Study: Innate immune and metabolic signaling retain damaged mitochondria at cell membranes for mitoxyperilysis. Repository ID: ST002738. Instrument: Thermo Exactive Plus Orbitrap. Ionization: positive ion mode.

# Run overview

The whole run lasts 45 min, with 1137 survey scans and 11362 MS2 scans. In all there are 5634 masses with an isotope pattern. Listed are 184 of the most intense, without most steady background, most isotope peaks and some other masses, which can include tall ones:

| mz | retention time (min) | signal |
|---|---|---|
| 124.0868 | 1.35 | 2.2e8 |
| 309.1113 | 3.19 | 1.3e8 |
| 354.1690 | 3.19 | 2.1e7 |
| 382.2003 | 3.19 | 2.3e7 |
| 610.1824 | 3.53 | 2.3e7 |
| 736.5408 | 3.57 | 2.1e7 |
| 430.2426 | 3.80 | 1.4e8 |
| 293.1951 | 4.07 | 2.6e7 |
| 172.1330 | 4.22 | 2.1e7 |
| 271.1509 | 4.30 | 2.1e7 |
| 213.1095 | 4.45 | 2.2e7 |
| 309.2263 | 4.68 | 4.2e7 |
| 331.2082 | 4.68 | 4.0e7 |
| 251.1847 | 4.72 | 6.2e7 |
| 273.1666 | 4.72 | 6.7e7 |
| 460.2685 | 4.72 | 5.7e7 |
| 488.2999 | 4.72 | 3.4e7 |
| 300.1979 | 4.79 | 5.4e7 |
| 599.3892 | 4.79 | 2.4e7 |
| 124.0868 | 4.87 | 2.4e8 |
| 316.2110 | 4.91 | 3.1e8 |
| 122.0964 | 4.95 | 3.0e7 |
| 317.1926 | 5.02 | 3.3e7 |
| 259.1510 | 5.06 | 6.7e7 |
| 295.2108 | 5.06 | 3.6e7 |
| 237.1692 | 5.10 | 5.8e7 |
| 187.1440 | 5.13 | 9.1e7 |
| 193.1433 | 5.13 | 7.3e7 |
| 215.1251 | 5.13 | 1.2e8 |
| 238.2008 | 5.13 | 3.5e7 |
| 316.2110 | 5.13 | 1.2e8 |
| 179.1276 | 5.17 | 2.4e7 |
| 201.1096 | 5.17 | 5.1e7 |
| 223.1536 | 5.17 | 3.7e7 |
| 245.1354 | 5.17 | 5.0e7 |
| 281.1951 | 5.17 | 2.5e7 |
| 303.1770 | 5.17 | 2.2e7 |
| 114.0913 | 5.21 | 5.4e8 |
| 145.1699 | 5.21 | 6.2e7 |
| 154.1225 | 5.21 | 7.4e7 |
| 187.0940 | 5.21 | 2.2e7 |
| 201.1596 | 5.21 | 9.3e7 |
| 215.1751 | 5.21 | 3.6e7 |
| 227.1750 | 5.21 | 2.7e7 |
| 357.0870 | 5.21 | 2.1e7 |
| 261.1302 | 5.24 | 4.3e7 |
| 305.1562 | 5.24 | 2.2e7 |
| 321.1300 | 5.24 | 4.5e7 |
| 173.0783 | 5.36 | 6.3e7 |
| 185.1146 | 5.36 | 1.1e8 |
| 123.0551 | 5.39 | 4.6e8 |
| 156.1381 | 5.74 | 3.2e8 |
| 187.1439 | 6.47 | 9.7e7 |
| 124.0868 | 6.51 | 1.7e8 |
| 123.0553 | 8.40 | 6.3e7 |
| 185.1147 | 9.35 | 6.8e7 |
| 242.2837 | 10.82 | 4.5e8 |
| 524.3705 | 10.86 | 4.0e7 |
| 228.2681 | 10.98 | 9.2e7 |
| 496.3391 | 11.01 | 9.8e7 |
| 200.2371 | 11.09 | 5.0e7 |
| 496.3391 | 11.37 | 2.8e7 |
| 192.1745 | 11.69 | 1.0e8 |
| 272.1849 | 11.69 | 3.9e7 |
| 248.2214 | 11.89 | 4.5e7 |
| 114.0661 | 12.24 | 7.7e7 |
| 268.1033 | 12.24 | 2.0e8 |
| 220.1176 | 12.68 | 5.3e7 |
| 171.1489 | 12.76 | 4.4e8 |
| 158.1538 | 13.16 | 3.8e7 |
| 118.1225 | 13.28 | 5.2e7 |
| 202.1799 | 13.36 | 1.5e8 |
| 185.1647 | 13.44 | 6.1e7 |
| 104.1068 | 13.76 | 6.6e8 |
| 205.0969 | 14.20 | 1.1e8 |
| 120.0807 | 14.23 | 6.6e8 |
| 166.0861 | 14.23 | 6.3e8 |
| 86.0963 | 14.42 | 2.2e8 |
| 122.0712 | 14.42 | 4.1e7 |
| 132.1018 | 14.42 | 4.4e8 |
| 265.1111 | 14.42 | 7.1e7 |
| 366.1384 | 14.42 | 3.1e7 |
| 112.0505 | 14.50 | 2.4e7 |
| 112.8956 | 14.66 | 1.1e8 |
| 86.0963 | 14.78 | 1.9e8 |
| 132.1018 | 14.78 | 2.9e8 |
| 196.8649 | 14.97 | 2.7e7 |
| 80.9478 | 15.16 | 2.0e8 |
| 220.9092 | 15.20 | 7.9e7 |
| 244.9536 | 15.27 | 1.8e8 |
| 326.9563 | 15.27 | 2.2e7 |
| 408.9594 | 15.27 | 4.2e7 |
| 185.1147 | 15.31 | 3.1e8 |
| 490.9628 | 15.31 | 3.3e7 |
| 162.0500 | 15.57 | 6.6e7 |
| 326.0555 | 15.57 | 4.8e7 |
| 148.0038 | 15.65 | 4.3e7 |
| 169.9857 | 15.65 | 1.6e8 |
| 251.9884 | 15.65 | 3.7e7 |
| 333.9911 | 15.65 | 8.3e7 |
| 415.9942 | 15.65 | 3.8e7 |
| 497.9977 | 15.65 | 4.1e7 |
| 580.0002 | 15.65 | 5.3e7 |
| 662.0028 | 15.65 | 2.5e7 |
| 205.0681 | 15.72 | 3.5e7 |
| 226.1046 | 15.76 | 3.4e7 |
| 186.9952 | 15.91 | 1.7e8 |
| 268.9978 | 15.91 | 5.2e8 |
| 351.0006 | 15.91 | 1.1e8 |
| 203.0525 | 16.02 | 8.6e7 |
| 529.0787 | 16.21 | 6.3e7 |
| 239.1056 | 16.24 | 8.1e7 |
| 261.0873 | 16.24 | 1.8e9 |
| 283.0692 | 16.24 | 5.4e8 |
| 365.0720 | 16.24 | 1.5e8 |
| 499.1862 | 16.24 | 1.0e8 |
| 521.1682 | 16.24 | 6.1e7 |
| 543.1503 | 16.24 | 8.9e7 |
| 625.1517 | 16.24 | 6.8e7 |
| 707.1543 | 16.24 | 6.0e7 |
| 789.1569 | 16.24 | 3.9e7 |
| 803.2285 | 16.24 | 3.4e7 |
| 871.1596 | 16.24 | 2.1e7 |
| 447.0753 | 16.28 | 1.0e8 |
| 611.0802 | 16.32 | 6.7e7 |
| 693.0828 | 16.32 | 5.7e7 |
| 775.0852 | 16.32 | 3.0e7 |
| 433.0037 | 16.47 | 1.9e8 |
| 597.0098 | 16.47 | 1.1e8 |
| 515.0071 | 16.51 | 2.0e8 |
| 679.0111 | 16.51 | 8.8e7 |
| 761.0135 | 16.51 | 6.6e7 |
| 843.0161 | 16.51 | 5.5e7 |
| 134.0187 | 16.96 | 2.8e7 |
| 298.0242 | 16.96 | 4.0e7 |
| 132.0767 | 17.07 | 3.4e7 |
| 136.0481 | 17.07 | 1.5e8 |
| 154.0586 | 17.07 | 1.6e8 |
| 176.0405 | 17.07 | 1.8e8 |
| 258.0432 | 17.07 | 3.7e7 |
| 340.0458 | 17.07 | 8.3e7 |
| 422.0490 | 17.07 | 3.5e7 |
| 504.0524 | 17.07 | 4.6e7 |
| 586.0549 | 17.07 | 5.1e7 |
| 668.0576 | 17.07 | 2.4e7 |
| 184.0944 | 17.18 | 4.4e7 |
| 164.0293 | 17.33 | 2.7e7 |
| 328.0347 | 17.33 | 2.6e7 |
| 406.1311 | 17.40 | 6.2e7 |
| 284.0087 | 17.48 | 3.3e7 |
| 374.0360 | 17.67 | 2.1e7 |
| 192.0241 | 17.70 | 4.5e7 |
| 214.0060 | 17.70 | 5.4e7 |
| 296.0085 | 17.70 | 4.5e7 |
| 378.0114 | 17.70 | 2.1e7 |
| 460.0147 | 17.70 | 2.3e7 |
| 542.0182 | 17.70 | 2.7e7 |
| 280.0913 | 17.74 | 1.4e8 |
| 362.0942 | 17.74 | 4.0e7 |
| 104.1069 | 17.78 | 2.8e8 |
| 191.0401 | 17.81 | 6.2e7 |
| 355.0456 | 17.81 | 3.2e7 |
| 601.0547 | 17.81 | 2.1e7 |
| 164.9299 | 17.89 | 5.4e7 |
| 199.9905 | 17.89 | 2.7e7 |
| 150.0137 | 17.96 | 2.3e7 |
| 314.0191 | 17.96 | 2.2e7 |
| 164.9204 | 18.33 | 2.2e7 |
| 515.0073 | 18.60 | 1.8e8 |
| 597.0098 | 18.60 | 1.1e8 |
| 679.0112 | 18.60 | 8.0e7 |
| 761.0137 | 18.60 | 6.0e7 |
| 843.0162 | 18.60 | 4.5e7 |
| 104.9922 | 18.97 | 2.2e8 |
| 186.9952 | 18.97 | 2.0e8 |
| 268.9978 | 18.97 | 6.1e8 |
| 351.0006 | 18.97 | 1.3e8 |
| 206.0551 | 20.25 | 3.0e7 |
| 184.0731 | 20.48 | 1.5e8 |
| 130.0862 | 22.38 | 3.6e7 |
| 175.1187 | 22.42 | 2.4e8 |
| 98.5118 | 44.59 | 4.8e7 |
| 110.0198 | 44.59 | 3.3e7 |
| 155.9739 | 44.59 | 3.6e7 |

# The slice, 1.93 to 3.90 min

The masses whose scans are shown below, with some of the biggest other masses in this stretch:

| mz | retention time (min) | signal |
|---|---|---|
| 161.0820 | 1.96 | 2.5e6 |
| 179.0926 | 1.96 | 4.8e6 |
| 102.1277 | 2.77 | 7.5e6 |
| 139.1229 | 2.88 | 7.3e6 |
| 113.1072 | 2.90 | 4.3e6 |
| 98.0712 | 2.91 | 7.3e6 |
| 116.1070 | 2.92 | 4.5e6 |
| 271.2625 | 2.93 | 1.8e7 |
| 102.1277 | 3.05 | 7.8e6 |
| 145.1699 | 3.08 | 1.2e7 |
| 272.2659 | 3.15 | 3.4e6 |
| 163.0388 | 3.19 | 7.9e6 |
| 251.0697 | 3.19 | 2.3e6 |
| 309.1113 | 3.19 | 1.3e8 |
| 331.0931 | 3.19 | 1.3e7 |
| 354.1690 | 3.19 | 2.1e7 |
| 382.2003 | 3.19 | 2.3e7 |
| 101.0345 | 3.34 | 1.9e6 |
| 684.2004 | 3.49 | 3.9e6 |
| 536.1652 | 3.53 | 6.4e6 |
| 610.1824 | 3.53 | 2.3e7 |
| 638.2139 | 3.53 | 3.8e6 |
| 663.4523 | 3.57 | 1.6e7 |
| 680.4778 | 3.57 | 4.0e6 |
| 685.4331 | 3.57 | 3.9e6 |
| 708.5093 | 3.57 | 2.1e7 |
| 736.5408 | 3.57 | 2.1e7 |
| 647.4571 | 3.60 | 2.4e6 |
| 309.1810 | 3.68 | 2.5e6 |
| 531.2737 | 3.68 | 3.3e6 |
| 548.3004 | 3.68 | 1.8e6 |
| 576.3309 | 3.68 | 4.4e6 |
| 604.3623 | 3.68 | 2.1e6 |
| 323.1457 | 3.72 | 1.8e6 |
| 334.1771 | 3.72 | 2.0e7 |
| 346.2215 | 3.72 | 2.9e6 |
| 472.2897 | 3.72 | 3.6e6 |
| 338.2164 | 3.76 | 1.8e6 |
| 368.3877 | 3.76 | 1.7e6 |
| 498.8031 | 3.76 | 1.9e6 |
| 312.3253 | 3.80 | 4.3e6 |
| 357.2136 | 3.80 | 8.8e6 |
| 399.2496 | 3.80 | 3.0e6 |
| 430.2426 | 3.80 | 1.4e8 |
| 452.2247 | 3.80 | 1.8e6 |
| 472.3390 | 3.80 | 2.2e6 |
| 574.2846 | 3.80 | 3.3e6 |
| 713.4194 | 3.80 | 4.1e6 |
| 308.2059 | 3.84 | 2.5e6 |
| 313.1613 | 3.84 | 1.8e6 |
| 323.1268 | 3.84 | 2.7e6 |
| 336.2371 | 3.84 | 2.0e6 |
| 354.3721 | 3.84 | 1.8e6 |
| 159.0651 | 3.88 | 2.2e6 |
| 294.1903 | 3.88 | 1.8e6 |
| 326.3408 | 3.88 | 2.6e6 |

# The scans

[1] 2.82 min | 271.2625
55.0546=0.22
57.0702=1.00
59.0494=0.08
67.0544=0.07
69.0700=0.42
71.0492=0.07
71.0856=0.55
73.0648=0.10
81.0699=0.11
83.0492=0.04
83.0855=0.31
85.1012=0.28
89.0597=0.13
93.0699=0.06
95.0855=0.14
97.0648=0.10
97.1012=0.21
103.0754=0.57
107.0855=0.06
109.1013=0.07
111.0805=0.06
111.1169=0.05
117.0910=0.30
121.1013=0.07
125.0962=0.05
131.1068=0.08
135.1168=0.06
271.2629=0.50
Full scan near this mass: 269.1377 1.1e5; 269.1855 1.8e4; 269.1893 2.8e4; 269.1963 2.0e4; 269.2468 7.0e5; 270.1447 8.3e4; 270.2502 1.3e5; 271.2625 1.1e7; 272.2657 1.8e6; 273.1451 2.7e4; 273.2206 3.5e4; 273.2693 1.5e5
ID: Likely formula C17H34O2 ([M+H]+, ion C17H35O2+).
Peak assignments:
55.0546 C4H7+
57.0702 C4H9+
59.0494 C3H7O+
67.0544 C5H7+
69.0700 C5H9+
71.0492 C4H7O+
71.0856 C5H11+
73.0648 C4H9O+
81.0699 C6H9+
83.0492 C5H7O+
83.0855 C6H11+
85.1012 C6H13+
93.0699 C7H9+
95.0855 C7H11+
97.0648 C6H9O+
97.1012 C7H13+
103.0754 C5H11O2+
107.0855 C8H11+
109.1013 C8H13+
111.0805 C7H11O+
111.1169 C8H15+
117.0910 C6H13O2+
121.1013 C9H13+
125.0962 C8H13O+
131.1068 C7H15O2+
135.1168 C10H15+
271.2629 C17H35O2+ (precursor)
Chance of each structure for C17H34O2 [M+H]+:
Methyl hexadecanoate, CCCCCCCCCCCCCCCC(=O)OC, p=0.19
not listed, p=0.81

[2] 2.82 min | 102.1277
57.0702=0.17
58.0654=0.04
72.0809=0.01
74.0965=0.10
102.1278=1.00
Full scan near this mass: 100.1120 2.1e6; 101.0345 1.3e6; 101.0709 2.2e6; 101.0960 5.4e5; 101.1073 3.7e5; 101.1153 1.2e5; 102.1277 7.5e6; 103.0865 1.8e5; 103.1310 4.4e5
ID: Likely formula C6H15N ([M+H]+, ion C6H16N+). Class: Organonitrogen compounds.
Peak assignments:
57.0702 C4H9+
58.0654 C3H8N+
72.0809 C4H10N+
74.0965 C4H12N+
102.1278 C6H16N+ (precursor)
Chance of each structure for C6H15N [M+H]+:
Triethylamine, CCN(CC)CC, p=0.46
N,N-dimethylbutylamine, CCCCN(C)C, p=0.10
not listed, p=0.44

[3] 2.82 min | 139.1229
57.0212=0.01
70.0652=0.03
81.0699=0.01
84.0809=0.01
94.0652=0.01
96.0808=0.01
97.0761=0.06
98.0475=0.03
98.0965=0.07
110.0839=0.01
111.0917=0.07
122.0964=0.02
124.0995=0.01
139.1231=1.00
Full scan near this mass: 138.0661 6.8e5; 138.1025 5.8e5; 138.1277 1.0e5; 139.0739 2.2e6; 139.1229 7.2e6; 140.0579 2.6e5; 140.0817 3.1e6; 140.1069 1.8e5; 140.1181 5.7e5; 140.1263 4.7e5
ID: Ion formula C8H15N2+; adduct and structure open.
Peak assignments:
70.0652 C4H8N+
81.0699 C6H9+
84.0809 C5H10N+
94.0652 C6H8N+
96.0808 C6H10N+
97.0761 C5H9N2+
98.0965 C6H12N+
111.0917 C6H11N2+
122.0964 C8H12N+
139.1231 C8H15N2+ (precursor)

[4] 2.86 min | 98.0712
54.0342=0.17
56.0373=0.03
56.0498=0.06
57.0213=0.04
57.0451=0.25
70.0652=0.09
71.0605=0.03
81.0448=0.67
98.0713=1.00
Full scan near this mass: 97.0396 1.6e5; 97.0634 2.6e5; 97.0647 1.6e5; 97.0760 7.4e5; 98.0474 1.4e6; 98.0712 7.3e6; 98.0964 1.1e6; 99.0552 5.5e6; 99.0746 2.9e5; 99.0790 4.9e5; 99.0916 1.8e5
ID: Ion formula C4H8N3+; adduct and structure open.
Peak assignments:
54.0342 C3H4N+
56.0498 C3H6N+
57.0451 C2H5N2+
71.0605 C3H7N2+
81.0448 C4H5N2+
98.0713 C4H8N3+ (precursor)

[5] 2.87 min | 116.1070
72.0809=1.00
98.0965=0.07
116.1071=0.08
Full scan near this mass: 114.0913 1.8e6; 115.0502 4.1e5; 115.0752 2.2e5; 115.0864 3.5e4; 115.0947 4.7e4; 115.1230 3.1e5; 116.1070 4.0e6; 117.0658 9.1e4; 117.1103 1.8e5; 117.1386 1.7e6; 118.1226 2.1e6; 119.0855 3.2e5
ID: Ion formula C6H14NO+; adduct and structure open.
Peak assignments:
72.0809 C4H10N+
98.0965 C6H12N+
116.1071 C6H14NO+ (precursor)

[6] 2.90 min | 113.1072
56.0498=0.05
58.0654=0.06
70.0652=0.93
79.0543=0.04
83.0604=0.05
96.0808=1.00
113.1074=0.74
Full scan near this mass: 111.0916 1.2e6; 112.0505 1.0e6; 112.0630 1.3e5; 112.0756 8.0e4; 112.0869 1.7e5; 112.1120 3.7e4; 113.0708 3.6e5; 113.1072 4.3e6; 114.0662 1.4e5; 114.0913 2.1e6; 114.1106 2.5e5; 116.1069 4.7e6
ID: Likely formula C6H12N2 ([M+H]+, ion C6H13N2+).
Peak assignments:
56.0498 C3H6N+
58.0654 C3H8N+
70.0652 C4H8N+
83.0604 C4H7N2+
96.0808 C6H10N+
113.1074 C6H13N2+ (precursor)

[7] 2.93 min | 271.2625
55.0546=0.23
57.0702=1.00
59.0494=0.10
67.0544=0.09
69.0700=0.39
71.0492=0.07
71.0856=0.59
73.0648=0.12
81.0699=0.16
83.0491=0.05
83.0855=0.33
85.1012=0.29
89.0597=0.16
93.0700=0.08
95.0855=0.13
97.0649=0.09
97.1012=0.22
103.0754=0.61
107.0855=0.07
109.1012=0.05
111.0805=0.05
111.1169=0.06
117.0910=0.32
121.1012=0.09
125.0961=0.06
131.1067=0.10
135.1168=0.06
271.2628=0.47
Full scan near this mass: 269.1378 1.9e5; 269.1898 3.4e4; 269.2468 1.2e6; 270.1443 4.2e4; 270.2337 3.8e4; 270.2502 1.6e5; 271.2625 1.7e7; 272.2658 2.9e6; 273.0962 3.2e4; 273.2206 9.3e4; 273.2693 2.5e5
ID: Likely formula C17H34O2 ([M+H]+, ion C17H35O2+).
Peak assignments:
55.0546 C4H7+
57.0702 C4H9+
59.0494 C3H7O+
67.0544 C5H7+
69.0700 C5H9+
71.0492 C4H7O+
71.0856 C5H11+
73.0648 C4H9O+
81.0699 C6H9+
83.0491 C5H7O+
83.0855 C6H11+
85.1012 C6H13+
93.0700 C7H9+
95.0855 C7H11+
97.0649 C6H9O+
97.1012 C7H13+
103.0754 C5H11O2+
107.0855 C8H11+
109.1012 C8H13+
111.0805 C7H11O+
111.1169 C8H15+
117.0910 C6H13O2+
121.1012 C9H13+
125.0961 C8H13O+
131.1067 C7H15O2+
135.1168 C10H15+
271.2628 C17H35O2+ (precursor)
Chance of each structure for C17H34O2 [M+H]+:
Methyl hexadecanoate, CCCCCCCCCCCCCCCC(=O)OC, p=0.19
not listed, p=0.81

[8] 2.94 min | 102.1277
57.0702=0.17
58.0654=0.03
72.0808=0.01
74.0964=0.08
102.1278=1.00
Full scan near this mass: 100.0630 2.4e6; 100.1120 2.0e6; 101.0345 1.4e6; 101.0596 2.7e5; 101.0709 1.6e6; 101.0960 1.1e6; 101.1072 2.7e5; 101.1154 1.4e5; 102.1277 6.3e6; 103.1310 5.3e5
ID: Likely formula C6H15N ([M+H]+, ion C6H16N+). Class: Organonitrogen compounds.
Peak assignments:
57.0702 C4H9+
58.0654 C3H8N+
72.0808 C4H10N+
74.0964 C4H12N+
102.1278 C6H16N+ (precursor)
Chance of each structure for C6H15N [M+H]+:
Triethylamine, CCN(CC)CC, p=0.46
N,N-dimethylbutylamine, CCCCN(C)C, p=0.10
not listed, p=0.44

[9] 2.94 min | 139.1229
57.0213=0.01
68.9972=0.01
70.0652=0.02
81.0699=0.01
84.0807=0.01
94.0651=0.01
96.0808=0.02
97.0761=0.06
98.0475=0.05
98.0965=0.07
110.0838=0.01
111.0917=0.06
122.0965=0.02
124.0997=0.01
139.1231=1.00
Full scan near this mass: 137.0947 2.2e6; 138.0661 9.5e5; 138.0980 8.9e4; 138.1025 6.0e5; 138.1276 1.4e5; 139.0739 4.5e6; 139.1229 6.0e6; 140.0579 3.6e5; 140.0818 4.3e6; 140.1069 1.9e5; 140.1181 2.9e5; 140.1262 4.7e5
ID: Ion formula C8H15N2+; adduct and structure open.
Peak assignments:
70.0652 C4H8N+
81.0699 C6H9+
84.0807 C5H10N+
94.0651 C6H8N+
96.0808 C6H10N+
97.0761 C5H9N2+
98.0965 C6H12N+
111.0917 C6H11N2+
122.0965 C8H12N+
139.1231 C8H15N2+ (precursor)

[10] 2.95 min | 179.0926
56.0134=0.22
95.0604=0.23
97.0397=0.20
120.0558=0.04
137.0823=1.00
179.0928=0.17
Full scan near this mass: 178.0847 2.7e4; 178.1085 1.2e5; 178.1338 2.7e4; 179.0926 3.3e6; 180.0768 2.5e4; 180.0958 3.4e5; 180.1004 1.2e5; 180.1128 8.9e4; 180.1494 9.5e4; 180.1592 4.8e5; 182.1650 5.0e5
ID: Ion formula C8H11N4O+; adduct and structure open.
Peak assignments:
56.0134 C2H2NO+
95.0604 C5H7N2+
97.0397 C4H5N2O+
120.0558 C6H6N3+
137.0823 C6H9N4+
179.0928 C8H11N4O+ (precursor)

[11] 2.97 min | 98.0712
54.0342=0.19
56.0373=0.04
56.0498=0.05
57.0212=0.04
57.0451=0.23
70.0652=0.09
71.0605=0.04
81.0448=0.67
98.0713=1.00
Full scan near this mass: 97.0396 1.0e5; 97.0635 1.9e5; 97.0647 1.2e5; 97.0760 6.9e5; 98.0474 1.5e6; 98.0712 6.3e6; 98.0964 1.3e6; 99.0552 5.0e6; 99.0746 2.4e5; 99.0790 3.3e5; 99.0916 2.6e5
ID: Ion formula C4H8N3+; adduct and structure open.
Peak assignments:
54.0342 C3H4N+
56.0498 C3H6N+
57.0451 C2H5N2+
71.0605 C3H7N2+
81.0448 C4H5N2+
98.0713 C4H8N3+ (precursor)

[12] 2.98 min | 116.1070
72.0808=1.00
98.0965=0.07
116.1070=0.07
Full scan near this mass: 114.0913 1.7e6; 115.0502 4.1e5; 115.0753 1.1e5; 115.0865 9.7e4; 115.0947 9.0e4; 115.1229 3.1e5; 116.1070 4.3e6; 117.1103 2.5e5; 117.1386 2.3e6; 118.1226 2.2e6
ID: Ion formula C6H14NO+; adduct and structure open.
Peak assignments:
72.0808 C4H10N+
98.0965 C6H12N+
116.1070 C6H14NO+ (precursor)

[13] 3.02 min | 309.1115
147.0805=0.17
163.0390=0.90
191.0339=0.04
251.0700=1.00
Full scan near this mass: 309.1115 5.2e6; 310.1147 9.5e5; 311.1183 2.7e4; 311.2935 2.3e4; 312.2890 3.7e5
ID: Likely formula C19H16O4 ([M+H]+, ion C19H17O4+).
Peak assignments:
147.0805 C10H11O+
163.0390 C9H7O3+
191.0339 C10H7O4+
251.0700 C16H11O3+

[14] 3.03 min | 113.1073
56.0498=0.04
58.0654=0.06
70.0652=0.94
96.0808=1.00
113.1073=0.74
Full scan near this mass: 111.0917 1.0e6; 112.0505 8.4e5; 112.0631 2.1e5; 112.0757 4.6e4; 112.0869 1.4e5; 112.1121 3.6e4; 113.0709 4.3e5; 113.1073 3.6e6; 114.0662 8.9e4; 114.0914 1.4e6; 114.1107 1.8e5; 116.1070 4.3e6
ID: Likely formula C6H12N2 ([M+H]+, ion C6H13N2+).
Peak assignments:
56.0498 C3H6N+
58.0654 C3H8N+
70.0652 C4H8N+
96.0808 C6H10N+
113.1073 C6H13N2+ (precursor)

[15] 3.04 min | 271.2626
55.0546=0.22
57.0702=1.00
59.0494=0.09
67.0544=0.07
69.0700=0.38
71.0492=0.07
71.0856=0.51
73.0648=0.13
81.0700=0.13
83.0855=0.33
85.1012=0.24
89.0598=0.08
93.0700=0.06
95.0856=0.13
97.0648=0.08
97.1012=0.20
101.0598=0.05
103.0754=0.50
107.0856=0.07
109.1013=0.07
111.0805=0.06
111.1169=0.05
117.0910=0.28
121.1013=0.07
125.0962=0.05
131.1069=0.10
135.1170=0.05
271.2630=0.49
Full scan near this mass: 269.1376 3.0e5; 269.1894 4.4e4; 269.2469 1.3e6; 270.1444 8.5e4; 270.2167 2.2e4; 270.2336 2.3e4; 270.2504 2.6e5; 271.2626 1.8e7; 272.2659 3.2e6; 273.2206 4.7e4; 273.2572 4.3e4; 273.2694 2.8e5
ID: Likely formula C17H34O2 ([M+H]+, ion C17H35O2+).
Peak assignments:
55.0546 C4H7+
57.0702 C4H9+
59.0494 C3H7O+
67.0544 C5H7+
69.0700 C5H9+
71.0492 C4H7O+
71.0856 C5H11+
73.0648 C4H9O+
81.0700 C6H9+
83.0855 C6H11+
85.1012 C6H13+
93.0700 C7H9+
95.0856 C7H11+
97.0648 C6H9O+
97.1012 C7H13+
101.0598 C5H9O2+
103.0754 C5H11O2+
107.0856 C8H11+
109.1013 C8H13+
111.0805 C7H11O+
111.1169 C8H15+
117.0910 C6H13O2+
121.1013 C9H13+
125.0962 C8H13O+
131.1069 C7H15O2+
135.1170 C10H15+
271.2630 C17H35O2+ (precursor)
Chance of each structure for C17H34O2 [M+H]+:
Methyl hexadecanoate, CCCCCCCCCCCCCCCC(=O)OC, p=0.19
not listed, p=0.81

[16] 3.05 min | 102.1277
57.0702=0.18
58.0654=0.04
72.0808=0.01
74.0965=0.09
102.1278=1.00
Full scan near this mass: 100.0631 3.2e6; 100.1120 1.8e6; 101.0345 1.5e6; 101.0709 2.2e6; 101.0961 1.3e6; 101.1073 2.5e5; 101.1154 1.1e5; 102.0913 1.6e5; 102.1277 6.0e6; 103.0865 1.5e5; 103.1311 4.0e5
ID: Likely formula C6H15N ([M+H]+, ion C6H16N+).
Peak assignments:
57.0702 C4H9+
58.0654 C3H8N+
72.0808 C4H10N+
74.0965 C4H12N+
102.1278 C6H16N+ (precursor)
Chance of each structure for C6H15N [M+H]+:
Triethylamine, CCN(CC)CC, p=0.46
N,N-dimethylbutylamine, CCCCN(C)C, p=0.10
not listed, p=0.44

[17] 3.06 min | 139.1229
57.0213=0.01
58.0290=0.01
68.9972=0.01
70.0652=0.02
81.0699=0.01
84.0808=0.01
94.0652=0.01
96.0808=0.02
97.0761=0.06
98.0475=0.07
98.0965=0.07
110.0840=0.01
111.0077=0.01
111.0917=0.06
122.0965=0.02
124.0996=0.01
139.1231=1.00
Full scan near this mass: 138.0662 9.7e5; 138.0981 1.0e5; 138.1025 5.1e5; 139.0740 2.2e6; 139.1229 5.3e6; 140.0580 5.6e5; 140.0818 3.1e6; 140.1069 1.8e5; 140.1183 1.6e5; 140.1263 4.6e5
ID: Ion formula C8H15N2+; adduct and structure open.
Peak assignments:
70.0652 C4H8N+
81.0699 C6H9+
84.0808 C5H10N+
94.0652 C6H8N+
96.0808 C6H10N+
97.0761 C5H9N2+
98.0965 C6H12N+
111.0917 C6H11N2+
122.0965 C8H12N+
139.1231 C8H15N2+ (precursor)

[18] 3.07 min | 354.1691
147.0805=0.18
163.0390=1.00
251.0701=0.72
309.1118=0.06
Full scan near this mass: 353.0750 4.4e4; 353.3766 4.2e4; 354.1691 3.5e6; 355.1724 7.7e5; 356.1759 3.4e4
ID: Ion formula probably C21H24NO4+.
Peak assignments:
147.0805 C10H11O+
163.0390 C9H7O3+
251.0701 C16H11O3+
309.1118 C19H17O4+

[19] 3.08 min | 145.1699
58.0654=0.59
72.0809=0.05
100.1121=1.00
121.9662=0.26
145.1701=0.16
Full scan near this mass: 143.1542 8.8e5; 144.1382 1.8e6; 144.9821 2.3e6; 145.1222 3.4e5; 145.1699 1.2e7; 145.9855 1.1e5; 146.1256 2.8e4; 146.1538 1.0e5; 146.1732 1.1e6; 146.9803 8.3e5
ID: Likely formula C8H20N2 ([M+H]+, ion C8H21N2+). Class: Organonitrogen compounds.
Peak assignments:
58.0654 C3H8N+
72.0809 C4H10N+
100.1121 C6H14N+
145.1701 C8H21N2+ (precursor)

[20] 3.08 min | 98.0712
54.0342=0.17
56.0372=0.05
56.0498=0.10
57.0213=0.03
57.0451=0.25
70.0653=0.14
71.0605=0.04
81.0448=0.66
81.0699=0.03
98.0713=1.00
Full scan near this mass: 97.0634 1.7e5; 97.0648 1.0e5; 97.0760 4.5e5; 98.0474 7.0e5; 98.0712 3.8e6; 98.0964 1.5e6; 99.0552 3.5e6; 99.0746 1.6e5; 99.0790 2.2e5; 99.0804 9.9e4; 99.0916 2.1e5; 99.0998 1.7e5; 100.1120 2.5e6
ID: Ion formula C4H8N3+; adduct and structure open.
Peak assignments:
54.0342 C3H4N+
56.0498 C3H6N+
57.0451 C2H5N2+
71.0605 C3H7N2+
81.0448 C4H5N2+
98.0713 C4H8N3+ (precursor)

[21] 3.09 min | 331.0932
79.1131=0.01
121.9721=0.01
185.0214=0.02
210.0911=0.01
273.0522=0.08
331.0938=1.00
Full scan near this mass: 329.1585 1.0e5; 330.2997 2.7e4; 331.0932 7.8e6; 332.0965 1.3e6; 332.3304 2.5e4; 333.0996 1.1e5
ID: Comes out with scan 13, and together they fit one molecule, C19H16O4, as [M+H]+ there and [M+Na]+ here. So this ion is probably C19H16NaO4+.
Peak assignments:
185.0214 C9H6NaO3+
273.0522 C16H10NaO3+
331.0938 C19H16NaO4+ (precursor)

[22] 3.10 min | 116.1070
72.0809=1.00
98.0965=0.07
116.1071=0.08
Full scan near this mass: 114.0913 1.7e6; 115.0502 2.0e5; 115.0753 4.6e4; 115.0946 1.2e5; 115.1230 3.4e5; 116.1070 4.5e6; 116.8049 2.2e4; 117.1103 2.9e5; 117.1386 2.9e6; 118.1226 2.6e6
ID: Ion formula C6H14NO+; adduct and structure open.
Peak assignments:
72.0809 C4H10N+
98.0965 C6H12N+
116.1071 C6H14NO+ (precursor)

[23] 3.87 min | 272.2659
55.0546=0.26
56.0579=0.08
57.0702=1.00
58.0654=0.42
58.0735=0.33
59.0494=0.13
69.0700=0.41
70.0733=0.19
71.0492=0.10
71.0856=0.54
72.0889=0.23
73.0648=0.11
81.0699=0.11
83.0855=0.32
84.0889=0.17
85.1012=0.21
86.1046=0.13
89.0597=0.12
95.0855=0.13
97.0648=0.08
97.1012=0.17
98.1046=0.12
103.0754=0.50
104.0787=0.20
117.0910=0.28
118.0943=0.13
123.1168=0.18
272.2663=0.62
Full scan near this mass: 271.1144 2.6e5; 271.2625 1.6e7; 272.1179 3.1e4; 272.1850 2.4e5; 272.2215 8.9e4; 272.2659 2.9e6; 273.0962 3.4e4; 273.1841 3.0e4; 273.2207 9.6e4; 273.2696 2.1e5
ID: Likely formula C17H34O2 ([M+H]+, ion C17H35O2+). Class: Fatty Acyls. What was isolated is the M+1 isotope of that ion.

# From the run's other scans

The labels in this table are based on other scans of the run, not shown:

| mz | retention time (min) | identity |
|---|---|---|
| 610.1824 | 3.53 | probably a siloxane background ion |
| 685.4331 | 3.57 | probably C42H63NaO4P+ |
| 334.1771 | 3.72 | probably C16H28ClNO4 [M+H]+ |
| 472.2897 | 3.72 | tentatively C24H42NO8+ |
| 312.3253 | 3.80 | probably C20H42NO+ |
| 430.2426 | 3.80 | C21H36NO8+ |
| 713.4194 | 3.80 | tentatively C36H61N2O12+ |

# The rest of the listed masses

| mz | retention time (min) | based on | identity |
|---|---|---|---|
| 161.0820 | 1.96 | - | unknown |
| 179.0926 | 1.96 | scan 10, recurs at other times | C8H11N4O+ (perhaps background, or a peak's tail) |
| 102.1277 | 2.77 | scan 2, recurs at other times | probably C6H15N [M+H]+ (perhaps background, or a peak's tail) |
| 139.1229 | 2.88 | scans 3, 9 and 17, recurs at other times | C8H15N2+ (perhaps background, or a peak's tail) |
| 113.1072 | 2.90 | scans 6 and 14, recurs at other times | probably C6H12N2 [M+H]+ (perhaps background, or a peak's tail) |
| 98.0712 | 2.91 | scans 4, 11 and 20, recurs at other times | C4H8N3+ (perhaps background, or a peak's tail) |
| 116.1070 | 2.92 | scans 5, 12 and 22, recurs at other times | C6H14NO+ (perhaps background, or a peak's tail) |
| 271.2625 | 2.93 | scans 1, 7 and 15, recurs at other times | probably C17H34O2 [M+H]+ (perhaps background, or a peak's tail) |
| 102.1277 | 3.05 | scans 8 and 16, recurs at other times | probably C6H15N [M+H]+ (perhaps background, or a peak's tail) |
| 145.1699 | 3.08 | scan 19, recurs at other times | probably C8H20N2 [M+H]+ (perhaps background, or a peak's tail) |
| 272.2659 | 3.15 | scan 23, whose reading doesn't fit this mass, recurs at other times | unknown (perhaps background, or a peak's tail) |
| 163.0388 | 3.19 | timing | probably an in-source fragment of the molecule that gives 309.1113 (C19H16O4) |
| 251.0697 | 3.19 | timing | probably an in-source fragment of the molecule that gives 309.1113 (C19H16O4) |
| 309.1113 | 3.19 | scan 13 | probably C19H16O4 [M+H]+ |
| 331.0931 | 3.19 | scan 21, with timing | probably [M+Na]+ of the molecule that gives 309.1113 (C19H16O4) |
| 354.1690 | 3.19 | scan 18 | tentatively C21H24NO4+ |
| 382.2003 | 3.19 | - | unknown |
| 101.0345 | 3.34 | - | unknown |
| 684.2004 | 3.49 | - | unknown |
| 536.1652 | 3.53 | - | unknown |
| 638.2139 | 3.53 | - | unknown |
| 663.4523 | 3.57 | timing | probably [M+H]+ of the molecule that gives 685.4331 (C42H63O4P) |
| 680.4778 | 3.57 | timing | probably [M+NH4]+ of the molecule that gives 685.4331 (C42H63O4P) |
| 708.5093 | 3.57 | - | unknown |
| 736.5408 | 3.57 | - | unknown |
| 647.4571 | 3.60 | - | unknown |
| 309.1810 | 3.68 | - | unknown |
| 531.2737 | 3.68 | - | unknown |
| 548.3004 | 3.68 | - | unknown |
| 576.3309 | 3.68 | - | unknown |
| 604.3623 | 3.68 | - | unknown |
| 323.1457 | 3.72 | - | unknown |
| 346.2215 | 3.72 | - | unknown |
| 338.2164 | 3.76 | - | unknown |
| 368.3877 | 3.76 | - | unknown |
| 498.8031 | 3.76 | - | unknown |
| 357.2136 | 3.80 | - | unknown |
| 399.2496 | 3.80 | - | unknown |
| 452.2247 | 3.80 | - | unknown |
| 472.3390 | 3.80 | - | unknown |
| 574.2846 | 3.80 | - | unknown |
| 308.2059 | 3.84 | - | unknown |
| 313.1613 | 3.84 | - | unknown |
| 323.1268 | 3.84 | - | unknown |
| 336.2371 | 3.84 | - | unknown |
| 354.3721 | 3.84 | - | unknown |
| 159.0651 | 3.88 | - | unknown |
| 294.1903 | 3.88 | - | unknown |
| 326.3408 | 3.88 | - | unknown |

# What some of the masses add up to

- At 3.19 min, 4 masses probably come from one molecule, C19H16O4: 309.1113 [M+H]+, 331.0931 [M+Na]+, 163.0388 fragment and 251.0697 fragment.
- At 3.57 min, 3 masses probably come from one molecule, C42H63O4P: 685.4331 [M+Na]+, 663.4523 [M+H]+ and 680.4778 [M+NH4]+.